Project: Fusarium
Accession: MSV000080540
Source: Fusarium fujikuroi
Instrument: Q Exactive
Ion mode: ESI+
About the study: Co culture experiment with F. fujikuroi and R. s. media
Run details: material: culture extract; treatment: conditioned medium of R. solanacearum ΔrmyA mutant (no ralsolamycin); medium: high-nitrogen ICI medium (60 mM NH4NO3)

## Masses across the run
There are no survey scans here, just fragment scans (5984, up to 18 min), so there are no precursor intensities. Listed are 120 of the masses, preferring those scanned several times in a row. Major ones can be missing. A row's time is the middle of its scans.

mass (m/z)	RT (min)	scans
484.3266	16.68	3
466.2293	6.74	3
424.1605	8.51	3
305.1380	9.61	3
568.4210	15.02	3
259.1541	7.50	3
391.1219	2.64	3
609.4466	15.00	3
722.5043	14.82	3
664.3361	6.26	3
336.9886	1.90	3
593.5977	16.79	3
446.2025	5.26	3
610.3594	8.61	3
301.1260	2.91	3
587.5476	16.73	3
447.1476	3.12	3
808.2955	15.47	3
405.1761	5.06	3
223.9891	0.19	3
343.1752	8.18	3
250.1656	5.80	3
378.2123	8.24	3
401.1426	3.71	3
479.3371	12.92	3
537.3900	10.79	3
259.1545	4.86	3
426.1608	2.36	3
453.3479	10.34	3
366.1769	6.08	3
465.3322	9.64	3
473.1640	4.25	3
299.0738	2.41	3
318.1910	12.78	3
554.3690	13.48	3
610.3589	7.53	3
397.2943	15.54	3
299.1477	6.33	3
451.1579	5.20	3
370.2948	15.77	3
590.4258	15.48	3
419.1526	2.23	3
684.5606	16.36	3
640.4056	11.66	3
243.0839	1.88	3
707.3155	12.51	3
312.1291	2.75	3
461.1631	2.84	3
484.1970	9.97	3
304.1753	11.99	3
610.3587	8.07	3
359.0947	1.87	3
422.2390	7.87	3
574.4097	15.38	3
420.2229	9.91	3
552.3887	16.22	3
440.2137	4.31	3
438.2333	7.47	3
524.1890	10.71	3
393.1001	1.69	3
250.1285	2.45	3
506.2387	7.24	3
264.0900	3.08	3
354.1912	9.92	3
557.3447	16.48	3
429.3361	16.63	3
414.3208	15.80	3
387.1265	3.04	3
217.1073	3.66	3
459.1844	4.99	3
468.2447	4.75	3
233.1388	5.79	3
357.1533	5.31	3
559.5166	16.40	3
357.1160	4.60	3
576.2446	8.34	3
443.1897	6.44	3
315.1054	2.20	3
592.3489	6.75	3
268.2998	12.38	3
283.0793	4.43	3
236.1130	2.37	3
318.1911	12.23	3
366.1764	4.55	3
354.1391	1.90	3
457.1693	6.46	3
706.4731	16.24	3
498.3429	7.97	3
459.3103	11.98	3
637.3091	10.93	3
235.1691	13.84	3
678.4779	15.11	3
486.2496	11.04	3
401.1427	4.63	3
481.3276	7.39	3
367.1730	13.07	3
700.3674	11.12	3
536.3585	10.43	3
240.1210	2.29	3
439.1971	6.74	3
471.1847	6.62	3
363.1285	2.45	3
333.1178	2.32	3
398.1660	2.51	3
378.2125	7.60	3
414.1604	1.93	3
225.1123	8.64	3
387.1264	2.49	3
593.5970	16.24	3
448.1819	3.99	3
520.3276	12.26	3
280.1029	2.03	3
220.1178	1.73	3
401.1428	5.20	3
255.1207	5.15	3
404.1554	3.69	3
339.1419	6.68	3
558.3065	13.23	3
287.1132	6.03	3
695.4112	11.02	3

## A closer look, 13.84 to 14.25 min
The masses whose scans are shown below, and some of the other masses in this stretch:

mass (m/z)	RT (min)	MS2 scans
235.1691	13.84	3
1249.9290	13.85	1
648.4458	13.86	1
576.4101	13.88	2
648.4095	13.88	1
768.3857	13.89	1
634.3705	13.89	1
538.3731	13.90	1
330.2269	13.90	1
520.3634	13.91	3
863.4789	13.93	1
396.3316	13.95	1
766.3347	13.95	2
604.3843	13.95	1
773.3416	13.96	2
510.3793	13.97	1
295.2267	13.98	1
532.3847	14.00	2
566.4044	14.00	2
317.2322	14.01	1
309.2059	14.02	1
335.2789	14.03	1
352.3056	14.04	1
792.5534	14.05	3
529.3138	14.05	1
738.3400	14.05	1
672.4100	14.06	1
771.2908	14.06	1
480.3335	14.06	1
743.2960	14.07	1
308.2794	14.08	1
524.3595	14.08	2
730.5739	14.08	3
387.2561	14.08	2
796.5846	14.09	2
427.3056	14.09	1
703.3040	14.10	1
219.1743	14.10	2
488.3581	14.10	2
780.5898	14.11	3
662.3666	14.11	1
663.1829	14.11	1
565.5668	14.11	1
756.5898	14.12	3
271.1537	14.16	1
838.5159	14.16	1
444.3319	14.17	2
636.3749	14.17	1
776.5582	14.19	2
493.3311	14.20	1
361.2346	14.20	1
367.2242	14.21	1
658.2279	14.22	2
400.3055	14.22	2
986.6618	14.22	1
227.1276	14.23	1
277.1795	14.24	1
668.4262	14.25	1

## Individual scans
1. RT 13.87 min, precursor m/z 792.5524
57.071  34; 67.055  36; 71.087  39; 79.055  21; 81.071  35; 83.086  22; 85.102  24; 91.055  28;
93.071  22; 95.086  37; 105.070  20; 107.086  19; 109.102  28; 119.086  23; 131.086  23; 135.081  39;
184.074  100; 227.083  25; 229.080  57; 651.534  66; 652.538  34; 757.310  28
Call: Composition C45H79NO8P+; not identified further. Estimated probability 0.99. Likely class: Glycerophospholipids.
Fragment ions: m/z 227.083 C11H16O3P+; m/z 184.074 C5H15NO4P+; m/z 135.081 C9H11O+; m/z 131.086 C10H11+; m/z 119.086 C9H11+; m/z 109.102 C8H13+; m/z 107.086 C8H11+; m/z 105.070 C8H9+; m/z 95.086 C7H11+; m/z 93.071 C7H9+; m/z 91.055 C7H7+; m/z 85.102 C6H13+; m/z 83.086 C6H11+; m/z 81.071 C6H9+; m/z 79.055 C6H7+; m/z 71.087 C5H11+; m/z 67.055 C5H7+; m/z 57.071 C4H9+

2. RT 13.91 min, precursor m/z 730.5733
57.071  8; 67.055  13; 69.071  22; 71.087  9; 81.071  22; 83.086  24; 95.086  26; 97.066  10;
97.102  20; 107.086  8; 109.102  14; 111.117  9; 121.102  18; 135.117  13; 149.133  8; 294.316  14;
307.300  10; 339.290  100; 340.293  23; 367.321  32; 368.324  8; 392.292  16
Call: Composition C41H81NO7P+; not identified further. Estimated probability 1.00. Likely class: Glycerophospholipids.
Fragment ions: m/z 392.292 C20H43NO4P+; m/z 367.321 C23H43O3+; m/z 339.290 C21H39O3+; m/z 307.300 C21H39O+; m/z 294.316 C20H40N+; m/z 149.133 C11H17+; m/z 135.117 C10H15+; m/z 121.102 C9H13+; m/z 111.117 C8H15+; m/z 109.102 C8H13+; m/z 107.086 C8H11+; m/z 97.102 C7H13+; m/z 97.066 C6H9O+; m/z 95.086 C7H11+; m/z 83.086 C6H11+; m/z 81.071 C6H9+; m/z 71.087 C5H11+; m/z 69.071 C5H9+; m/z 67.055 C5H7+; m/z 57.071 C4H9+

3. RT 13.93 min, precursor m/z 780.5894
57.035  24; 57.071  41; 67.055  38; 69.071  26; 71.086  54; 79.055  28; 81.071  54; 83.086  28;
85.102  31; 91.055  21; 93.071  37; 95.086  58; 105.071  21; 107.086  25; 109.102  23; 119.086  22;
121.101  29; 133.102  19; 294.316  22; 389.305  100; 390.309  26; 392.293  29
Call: Composition C45H83NO7P+; not identified further. Estimated probability 0.96. Likely class: Glycerophospholipids.
Fragment ions: m/z 392.293 C20H43NO4P+; m/z 389.305 C25H41O3+; m/z 294.316 C20H40N+; m/z 133.102 C10H13+; m/z 121.101 C9H13+; m/z 119.086 C9H11+; m/z 109.102 C8H13+; m/z 107.086 C8H11+; m/z 105.071 C8H9+; m/z 95.086 C7H11+; m/z 93.071 C7H9+; m/z 91.055 C7H7+; m/z 85.102 C6H13+; m/z 83.086 C6H11+; m/z 81.071 C6H9+; m/z 79.055 C6H7+; m/z 71.086 C5H11+; m/z 69.071 C5H9+; m/z 67.055 C5H7+; m/z 57.071 C4H9+; m/z 57.035 C3H5O+

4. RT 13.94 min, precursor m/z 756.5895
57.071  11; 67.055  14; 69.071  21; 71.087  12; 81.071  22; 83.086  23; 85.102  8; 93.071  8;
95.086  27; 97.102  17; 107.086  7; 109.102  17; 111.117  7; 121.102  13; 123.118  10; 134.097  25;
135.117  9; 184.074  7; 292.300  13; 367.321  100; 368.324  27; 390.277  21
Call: C43H83NO7P+; most likely C43H82NO7P as [M+H]+. No structure assigned. Estimated probability 0.98. Likely class: Glycerophospholipids.
Fragment ions: m/z 390.277 C20H41NO4P+; m/z 367.321 C23H43O3+; m/z 292.300 C20H38N+; m/z 184.074 C5H15NO4P+; m/z 135.117 C10H15+; m/z 134.097 C9H12N+; m/z 123.118 C9H15+; m/z 121.102 C9H13+; m/z 111.117 C8H15+; m/z 109.102 C8H13+; m/z 107.086 C8H11+; m/z 97.102 C7H13+; m/z 95.086 C7H11+; m/z 93.071 C7H9+; m/z 85.102 C6H13+; m/z 83.086 C6H11+; m/z 81.071 C6H9+; m/z 71.087 C5H11+; m/z 69.071 C5H9+; m/z 67.055 C5H7+; m/z 57.071 C4H9+

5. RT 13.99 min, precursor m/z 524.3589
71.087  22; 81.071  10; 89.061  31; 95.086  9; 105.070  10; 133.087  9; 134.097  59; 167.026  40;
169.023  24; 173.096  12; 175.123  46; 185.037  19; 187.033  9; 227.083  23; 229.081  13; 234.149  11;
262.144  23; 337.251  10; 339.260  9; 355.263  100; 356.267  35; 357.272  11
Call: Tentative composition C29H50NO7+.

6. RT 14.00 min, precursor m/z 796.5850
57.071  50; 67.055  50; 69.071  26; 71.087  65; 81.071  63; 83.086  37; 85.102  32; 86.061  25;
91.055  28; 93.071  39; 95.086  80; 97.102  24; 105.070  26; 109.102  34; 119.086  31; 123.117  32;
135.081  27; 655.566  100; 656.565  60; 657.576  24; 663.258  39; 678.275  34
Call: Composition C45H83NO8P+; not identified further. Estimated probability 1.00. Likely class: Glycerophospholipids.
Fragment ions: m/z 656.565 C42H74NO4+; m/z 655.566 C43H75O4+; m/z 135.081 C9H11O+; m/z 123.117 C9H15+; m/z 119.086 C9H11+; m/z 109.102 C8H13+; m/z 105.070 C8H9+; m/z 97.102 C7H13+; m/z 95.086 C7H11+; m/z 93.071 C7H9+; m/z 91.055 C7H7+; m/z 86.061 C4H8NO+; m/z 85.102 C6H13+; m/z 83.086 C6H11+; m/z 81.071 C6H9+; m/z 71.087 C5H11+; m/z 69.071 C5H9+; m/z 67.055 C5H7+; m/z 57.071 C4H9+

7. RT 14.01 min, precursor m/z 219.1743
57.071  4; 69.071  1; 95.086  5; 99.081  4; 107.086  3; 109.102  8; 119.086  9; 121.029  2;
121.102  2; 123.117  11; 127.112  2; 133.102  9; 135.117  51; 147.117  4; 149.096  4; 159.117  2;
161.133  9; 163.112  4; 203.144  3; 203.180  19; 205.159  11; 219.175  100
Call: Composition C15H23O+; not identified further. Estimated probability 1.00.
Fragment ions: m/z 219.175 precursor; m/z 205.159 C14H21O+; m/z 203.144 C14H19O+; m/z 163.112 C11H15O+; m/z 161.133 C12H17+; m/z 159.117 C12H15+; m/z 149.096 C10H13O+; m/z 147.117 C11H15+; m/z 135.117 C10H15+; m/z 133.102 C10H13+; m/z 127.112 C8H15O+; m/z 123.117 C9H15+; m/z 121.102 C9H13+; m/z 119.086 C9H11+; m/z 109.102 C8H13+; m/z 107.086 C8H11+; m/z 99.081 C6H11O+; m/z 95.086 C7H11+; m/z 57.071 C4H9+

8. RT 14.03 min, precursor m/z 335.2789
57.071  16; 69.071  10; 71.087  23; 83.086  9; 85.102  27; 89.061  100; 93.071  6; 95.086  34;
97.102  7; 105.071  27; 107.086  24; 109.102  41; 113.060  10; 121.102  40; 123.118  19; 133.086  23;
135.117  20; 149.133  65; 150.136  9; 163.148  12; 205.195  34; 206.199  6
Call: Tentatively 2-[2-[2-(2-decoxyethoxy)ethoxy]ethoxy]ethanol, CCCCCCCCCCOCCOCCOCCOCCO or a related isomer (C18H38O5, [M+H]+). Estimated probability 0.63. Likely class: Organooxygen compounds. A better scan would help confirm this.
Fragment ions: m/z 205.195 C15H25+; m/z 163.148 C12H19+; m/z 149.133 C11H17+; m/z 135.117 C10H15+; m/z 123.118 C9H15+; m/z 121.102 C9H13+; m/z 113.060 C6H9O2+; m/z 109.102 C8H13+; m/z 107.086 C8H11+; m/z 105.071 C8H9+; m/z 97.102 C7H13+; m/z 95.086 C7H11+; m/z 93.071 C7H9+; m/z 85.102 C6H13+; m/z 83.086 C6H11+; m/z 71.087 C5H11+; m/z 69.071 C5H9+; m/z 57.071 C4H9+

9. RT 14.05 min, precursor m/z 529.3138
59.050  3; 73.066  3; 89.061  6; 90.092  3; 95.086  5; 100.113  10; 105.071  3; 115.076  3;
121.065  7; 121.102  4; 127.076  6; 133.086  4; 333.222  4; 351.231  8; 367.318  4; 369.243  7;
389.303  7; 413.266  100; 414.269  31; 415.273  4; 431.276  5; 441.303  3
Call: C29H46NaO7+; most likely C29H46O7 as [M+Na]+. No structure assigned. Estimated probability 0.91. Likely class: Steroids and steroid derivatives.
Fragment ions: m/z 431.276 C24H40NaO5+; m/z 413.266 C24H38NaO4+; m/z 389.303 C23H42NaO3+; m/z 351.231 C22H32NaO2+; m/z 127.076 C7H11O2+; m/z 121.065 C8H9O+; m/z 95.086 C7H11+

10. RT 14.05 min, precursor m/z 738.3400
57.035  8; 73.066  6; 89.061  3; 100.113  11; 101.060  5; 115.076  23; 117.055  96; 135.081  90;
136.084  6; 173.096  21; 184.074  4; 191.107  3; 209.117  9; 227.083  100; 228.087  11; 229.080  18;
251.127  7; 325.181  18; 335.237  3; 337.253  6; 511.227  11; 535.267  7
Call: Fragments with one fitting formula: 117.055 C5H9O3+, 100.113 C6H14N+, 73.066 C4H9O+, 57.035 C3H5O+.

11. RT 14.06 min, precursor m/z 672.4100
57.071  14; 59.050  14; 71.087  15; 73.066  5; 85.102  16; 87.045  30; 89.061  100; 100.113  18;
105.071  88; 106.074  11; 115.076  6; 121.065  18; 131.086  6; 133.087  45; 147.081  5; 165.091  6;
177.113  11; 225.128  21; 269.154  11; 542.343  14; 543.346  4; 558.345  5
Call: Fragments with one fitting formula: 131.086 C10H11+, 105.071 C8H9+, 100.113 C6H14N+, 89.061 C4H9O2+, 87.045 C4H7O2+, 85.102 C6H13+, 73.066 C4H9O+, 71.087 C5H11+, 59.050 C3H7O+, 57.071 C4H9+. Formula candidates: C38H58NO9+ 0.21.

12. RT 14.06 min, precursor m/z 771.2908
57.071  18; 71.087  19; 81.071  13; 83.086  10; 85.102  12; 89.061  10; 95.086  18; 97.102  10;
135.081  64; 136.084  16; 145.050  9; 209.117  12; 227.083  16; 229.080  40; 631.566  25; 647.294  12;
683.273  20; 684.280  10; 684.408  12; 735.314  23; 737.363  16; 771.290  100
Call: Losses from the precursor: HCl to 735.314. Fragments with one fitting formula: 97.102 C7H13+, 95.086 C7H11+, 89.061 C4H9O2+, 85.102 C6H13+, 83.086 C6H11+, 81.071 C6H9+, 71.087 C5H11+, 57.071 C4H9+.

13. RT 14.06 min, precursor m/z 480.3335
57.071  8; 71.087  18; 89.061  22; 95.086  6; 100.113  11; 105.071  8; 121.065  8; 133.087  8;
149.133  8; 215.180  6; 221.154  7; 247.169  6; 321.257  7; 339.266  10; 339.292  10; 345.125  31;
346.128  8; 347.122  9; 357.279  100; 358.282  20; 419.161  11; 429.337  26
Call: Tentative composition C27H46NO6+. A better scan would help confirm this. Estimated probability 0.71.
Fragment ions: m/z 357.279 C24H37O2+; m/z 339.292 C21H39O3+; m/z 321.257 C24H33+; m/z 247.169 C16H23O2+; m/z 221.154 C14H21O2+; m/z 215.180 C16H23+; m/z 149.133 C11H17+; m/z 121.065 C8H9O+; m/z 105.071 C8H9+; m/z 95.086 C7H11+; m/z 71.087 C5H11+; m/z 57.071 C4H9+

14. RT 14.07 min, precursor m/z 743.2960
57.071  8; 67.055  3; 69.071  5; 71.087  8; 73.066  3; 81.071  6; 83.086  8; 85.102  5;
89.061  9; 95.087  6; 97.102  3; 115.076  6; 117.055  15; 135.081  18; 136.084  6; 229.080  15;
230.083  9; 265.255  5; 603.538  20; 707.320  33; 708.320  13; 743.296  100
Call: Losses from the precursor: HCl to 707.320. Fragments with one fitting formula: 117.055 C5H9O3+, 97.102 C7H13+, 95.087 C7H11+, 89.061 C4H9O2+, 85.102 C6H13+, 83.086 C6H11+, 81.071 C6H9+, 73.066 C4H9O+, 71.087 C5H11+, 69.071 C5H9+, 67.055 C5H7+, 57.071 C4H9+.

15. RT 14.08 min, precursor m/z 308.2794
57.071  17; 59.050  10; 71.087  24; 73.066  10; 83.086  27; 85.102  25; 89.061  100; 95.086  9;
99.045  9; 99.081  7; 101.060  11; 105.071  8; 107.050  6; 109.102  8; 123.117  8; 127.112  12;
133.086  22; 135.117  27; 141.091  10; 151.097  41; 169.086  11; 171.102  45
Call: Tentative composition C16H38NO4+. Estimated probability 0.57.
Ranked candidates for C16H34O4 [M+NH4]+: 2-[2-(2-decoxyethoxy)ethoxy]ethanol, CCCCCCCCCCOCCOCCOCCO (38%); not listed (62%)
Fragment ions: m/z 151.097 C6H15O4+; m/z 141.091 C8H13O2+; m/z 135.117 C10H15+; m/z 127.112 C8H15O+; m/z 123.117 C9H15+; m/z 109.102 C8H13+; m/z 105.071 C8H9+; m/z 101.060 C5H9O2+; m/z 99.081 C6H11O+; m/z 99.045 C5H7O2+; m/z 95.086 C7H11+; m/z 85.102 C6H13+; m/z 83.086 C6H11+; m/z 73.066 C4H9O+; m/z 71.087 C5H11+; m/z 59.050 C3H7O+; m/z 57.071 C4H9+

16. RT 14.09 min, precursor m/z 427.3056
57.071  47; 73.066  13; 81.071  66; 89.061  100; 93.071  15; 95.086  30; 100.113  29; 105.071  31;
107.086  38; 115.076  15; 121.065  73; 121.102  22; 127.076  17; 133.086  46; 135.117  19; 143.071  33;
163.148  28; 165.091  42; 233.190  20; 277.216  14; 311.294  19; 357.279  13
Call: C24H43O6+; most likely C24H42O6 as [M+H]+. No structure assigned. Estimated probability 0.92.
Ranked candidates for C24H42O6 [M+H]+: CC(C)(C)CC(C)(C)c1ccc(OCCOCCOCCOCCOCCO)cc1 (43%); not listed (57%)
Fragment ions: m/z 311.294 C20H39O2+; m/z 277.216 C18H29O2+; m/z 233.190 C16H25O+; m/z 165.091 C10H13O2+; m/z 163.148 C12H19+; m/z 135.117 C10H15+; m/z 127.076 C7H11O2+; m/z 121.102 C9H13+; m/z 121.065 C8H9O+; m/z 115.076 C6H11O2+; m/z 107.086 C8H11+; m/z 105.071 C8H9+; m/z 95.086 C7H11+; m/z 93.071 C7H9+; m/z 81.071 C6H9+; m/z 73.066 C4H9O+; m/z 57.071 C4H9+

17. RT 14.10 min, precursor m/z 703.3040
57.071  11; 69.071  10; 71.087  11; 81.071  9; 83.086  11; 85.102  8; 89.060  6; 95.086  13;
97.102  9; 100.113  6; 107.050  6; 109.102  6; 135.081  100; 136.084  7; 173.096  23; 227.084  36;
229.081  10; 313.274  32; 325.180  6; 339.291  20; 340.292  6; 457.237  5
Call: Fragments with one fitting formula: 109.102 C8H13+, 100.113 C6H14N+, 97.102 C7H13+, 95.086 C7H11+, 89.060 C4H9O2+, 85.102 C6H13+, 83.086 C6H11+, 81.071 C6H9+, 71.087 C5H11+, 69.071 C5H9+, 57.071 C4H9+.

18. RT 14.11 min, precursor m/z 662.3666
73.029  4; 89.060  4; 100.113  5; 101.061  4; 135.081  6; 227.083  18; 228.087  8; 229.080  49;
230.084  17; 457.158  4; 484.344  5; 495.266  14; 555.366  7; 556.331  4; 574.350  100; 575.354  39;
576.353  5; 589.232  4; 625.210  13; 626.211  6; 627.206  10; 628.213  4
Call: Tentative composition C37H53NNaO8+. Another ion of the same compound would help confirm this. Estimated probability 0.67.
Fragment ions: m/z 574.350 C34H49NNaO5+; m/z 556.331 C32H46NO7+; m/z 495.266 C29H37NO6+•; m/z 135.081 C9H11O+; m/z 100.113 C6H14N+

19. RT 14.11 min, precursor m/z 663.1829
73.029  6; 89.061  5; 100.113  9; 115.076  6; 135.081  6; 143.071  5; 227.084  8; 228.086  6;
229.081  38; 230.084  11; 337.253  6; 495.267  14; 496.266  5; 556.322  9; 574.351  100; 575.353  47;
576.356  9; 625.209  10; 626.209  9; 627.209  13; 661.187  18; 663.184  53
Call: Losses from the precursor: HCl to 627.209. Fragments with one fitting formula: 100.113 C6H14N+, 89.061 C4H9O2+, 73.029 C3H5O2+.

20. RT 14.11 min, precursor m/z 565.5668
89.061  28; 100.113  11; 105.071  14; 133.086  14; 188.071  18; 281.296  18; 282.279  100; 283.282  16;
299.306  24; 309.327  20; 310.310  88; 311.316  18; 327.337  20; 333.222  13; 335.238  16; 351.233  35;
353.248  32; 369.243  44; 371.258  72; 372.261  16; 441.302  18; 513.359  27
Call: Tentative composition C36H73N2O2+.

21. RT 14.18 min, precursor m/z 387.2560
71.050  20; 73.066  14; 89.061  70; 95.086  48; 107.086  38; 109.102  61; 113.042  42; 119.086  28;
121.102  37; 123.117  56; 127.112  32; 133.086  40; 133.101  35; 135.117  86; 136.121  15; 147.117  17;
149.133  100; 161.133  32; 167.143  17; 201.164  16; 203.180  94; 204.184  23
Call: Fragments with one fitting formula: 161.133 C12H17+, 149.133 C11H17+, 147.117 C11H15+, 135.117 C10H15+, 133.101 C10H13+, 123.117 C9H15+, 121.102 C9H13+, 119.086 C9H11+, 109.102 C8H13+, 107.086 C8H11+, 95.086 C7H11+, 89.061 C4H9O2+, 73.066 C4H9O+, 71.050 C4H7O+.

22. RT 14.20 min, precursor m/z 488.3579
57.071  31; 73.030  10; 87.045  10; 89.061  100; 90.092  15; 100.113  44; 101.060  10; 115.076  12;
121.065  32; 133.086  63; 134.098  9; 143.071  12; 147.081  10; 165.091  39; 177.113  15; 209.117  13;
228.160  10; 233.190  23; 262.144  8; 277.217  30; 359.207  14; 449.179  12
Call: Composition C26H50NO7+; not identified further. Estimated probability 0.99. Likely class: Benzene and substituted derivatives.
Fragment ions: m/z 359.207 C18H31O7+; m/z 262.144 C15H20NO3+; m/z 233.190 C16H25O+; m/z 228.160 C12H22NO3+; m/z 209.117 C12H17O3+; m/z 165.091 C10H13O2+; m/z 147.081 C10H11O+; m/z 121.065 C8H9O+; m/z 115.076 C6H11O2+; m/z 101.060 C5H9O2+; m/z 87.045 C4H7O2+; m/z 73.030 C3H5O2+; m/z 57.071 C4H9+

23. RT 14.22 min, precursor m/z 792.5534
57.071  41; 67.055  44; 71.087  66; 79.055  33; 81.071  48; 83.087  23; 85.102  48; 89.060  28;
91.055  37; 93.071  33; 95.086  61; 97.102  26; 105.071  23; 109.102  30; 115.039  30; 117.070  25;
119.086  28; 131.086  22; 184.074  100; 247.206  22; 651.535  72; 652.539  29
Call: Composition C45H79NO8P+; not identified further. Estimated probability 0.99. Likely class: Glycerophospholipids.
Fragment ions: m/z 247.206 C17H27O+; m/z 184.074 C5H15NO4P+; m/z 131.086 C10H11+; m/z 119.086 C9H11+; m/z 117.070 C9H9+; m/z 115.039 C5H7O3+; m/z 109.102 C8H13+; m/z 105.071 C8H9+; m/z 97.102 C7H13+; m/z 95.086 C7H11+; m/z 93.071 C7H9+; m/z 91.055 C7H7+; m/z 85.102 C6H13+; m/z 83.087 C6H11+; m/z 81.071 C6H9+; m/z 79.055 C6H7+; m/z 71.087 C5H11+; m/z 67.055 C5H7+; m/z 57.071 C4H9+

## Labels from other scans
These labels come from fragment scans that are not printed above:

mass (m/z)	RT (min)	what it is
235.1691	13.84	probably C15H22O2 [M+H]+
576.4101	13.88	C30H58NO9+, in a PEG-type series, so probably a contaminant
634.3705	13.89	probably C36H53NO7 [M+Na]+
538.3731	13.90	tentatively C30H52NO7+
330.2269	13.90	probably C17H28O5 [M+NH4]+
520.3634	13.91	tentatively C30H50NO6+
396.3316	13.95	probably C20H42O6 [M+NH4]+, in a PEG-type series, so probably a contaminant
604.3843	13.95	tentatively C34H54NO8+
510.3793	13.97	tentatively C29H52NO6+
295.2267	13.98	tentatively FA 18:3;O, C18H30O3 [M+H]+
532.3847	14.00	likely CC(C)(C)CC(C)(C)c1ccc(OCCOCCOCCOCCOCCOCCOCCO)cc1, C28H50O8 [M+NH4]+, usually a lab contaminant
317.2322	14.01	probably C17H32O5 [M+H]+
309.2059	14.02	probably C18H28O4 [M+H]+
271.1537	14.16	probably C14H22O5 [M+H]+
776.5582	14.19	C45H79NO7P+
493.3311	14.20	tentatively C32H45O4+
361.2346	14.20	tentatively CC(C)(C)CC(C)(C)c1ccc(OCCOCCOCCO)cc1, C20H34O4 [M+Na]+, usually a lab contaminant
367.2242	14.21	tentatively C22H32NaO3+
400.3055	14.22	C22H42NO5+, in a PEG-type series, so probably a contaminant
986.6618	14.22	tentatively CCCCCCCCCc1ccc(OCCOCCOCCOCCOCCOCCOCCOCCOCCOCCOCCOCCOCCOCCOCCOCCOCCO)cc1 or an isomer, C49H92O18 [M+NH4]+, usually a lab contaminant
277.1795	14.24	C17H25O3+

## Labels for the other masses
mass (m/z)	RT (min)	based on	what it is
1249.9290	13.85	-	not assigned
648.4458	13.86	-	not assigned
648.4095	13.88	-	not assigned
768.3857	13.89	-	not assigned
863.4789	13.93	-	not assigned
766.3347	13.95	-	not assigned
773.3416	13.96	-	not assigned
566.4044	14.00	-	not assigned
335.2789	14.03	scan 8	tentatively 2-[2-[2-(2-decoxyethoxy)ethoxy]ethoxy]ethanol or an isomer, C18H38O5 [M+H]+, usually a lab contaminant
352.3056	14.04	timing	probably [M+NH4]+ of the molecule that gives 335.2789 (C18H38O5), usually a lab contaminant
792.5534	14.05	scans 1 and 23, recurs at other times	C45H79NO8P+ (perhaps background, or a peak's tail)
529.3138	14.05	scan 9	probably C29H46O7 [M+Na]+
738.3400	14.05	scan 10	not assigned
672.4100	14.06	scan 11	not assigned
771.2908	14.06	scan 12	not assigned
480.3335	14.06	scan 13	tentatively C27H46NO6+
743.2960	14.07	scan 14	not assigned
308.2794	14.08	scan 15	tentatively C16H38NO4+, in a PEG-type series, so probably a contaminant
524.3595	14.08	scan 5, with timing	probably [M+NH4]+ of the molecule that gives 529.3138 (C29H46O7)
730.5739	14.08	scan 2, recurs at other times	C41H81NO7P+ (perhaps background, or a peak's tail)
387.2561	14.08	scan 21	not assigned
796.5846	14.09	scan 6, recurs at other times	C45H83NO8P+ (perhaps background, or a peak's tail)
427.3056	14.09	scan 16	probably C24H42O6 [M+H]+
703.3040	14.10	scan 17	not assigned
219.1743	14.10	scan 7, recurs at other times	C15H23O+ (perhaps background, or a peak's tail)
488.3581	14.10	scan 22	C26H50NO7+, in a PEG-type series, so probably a contaminant
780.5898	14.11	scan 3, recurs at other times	C45H83NO7P+ (perhaps background, or a peak's tail)
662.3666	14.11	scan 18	tentatively C37H53NNaO8+
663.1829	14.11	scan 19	not assigned
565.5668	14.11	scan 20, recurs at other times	tentatively C36H73N2O2+ (perhaps background, or a peak's tail)
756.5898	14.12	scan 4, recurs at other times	probably C43H82NO7P [M+H]+ (perhaps background, or a peak's tail)
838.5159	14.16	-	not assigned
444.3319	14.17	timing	probably [M+NH4]+ of the molecule that gives 427.3056 (C24H42O6)
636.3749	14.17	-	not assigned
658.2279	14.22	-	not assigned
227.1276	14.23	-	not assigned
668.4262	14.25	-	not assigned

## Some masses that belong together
- At 14.03 min, 2 masses probably come from one molecule, tentatively 2-[2-[2-(2-decoxyethoxy)ethoxy]ethoxy]ethanol or an isomer (C18H38O5), usually a lab contaminant: 335.2789 [M+H]+ and 352.3056 [M+NH4]+.
- At 14.05 min, 2 masses probably come from one molecule, C29H46O7: 529.3138 [M+Na]+ and 524.3595 [M+NH4]+.
- At 14.09 min, 2 masses probably come from one molecule, C24H42O6: 427.3056 [M+H]+ and 444.3319 [M+NH4]+.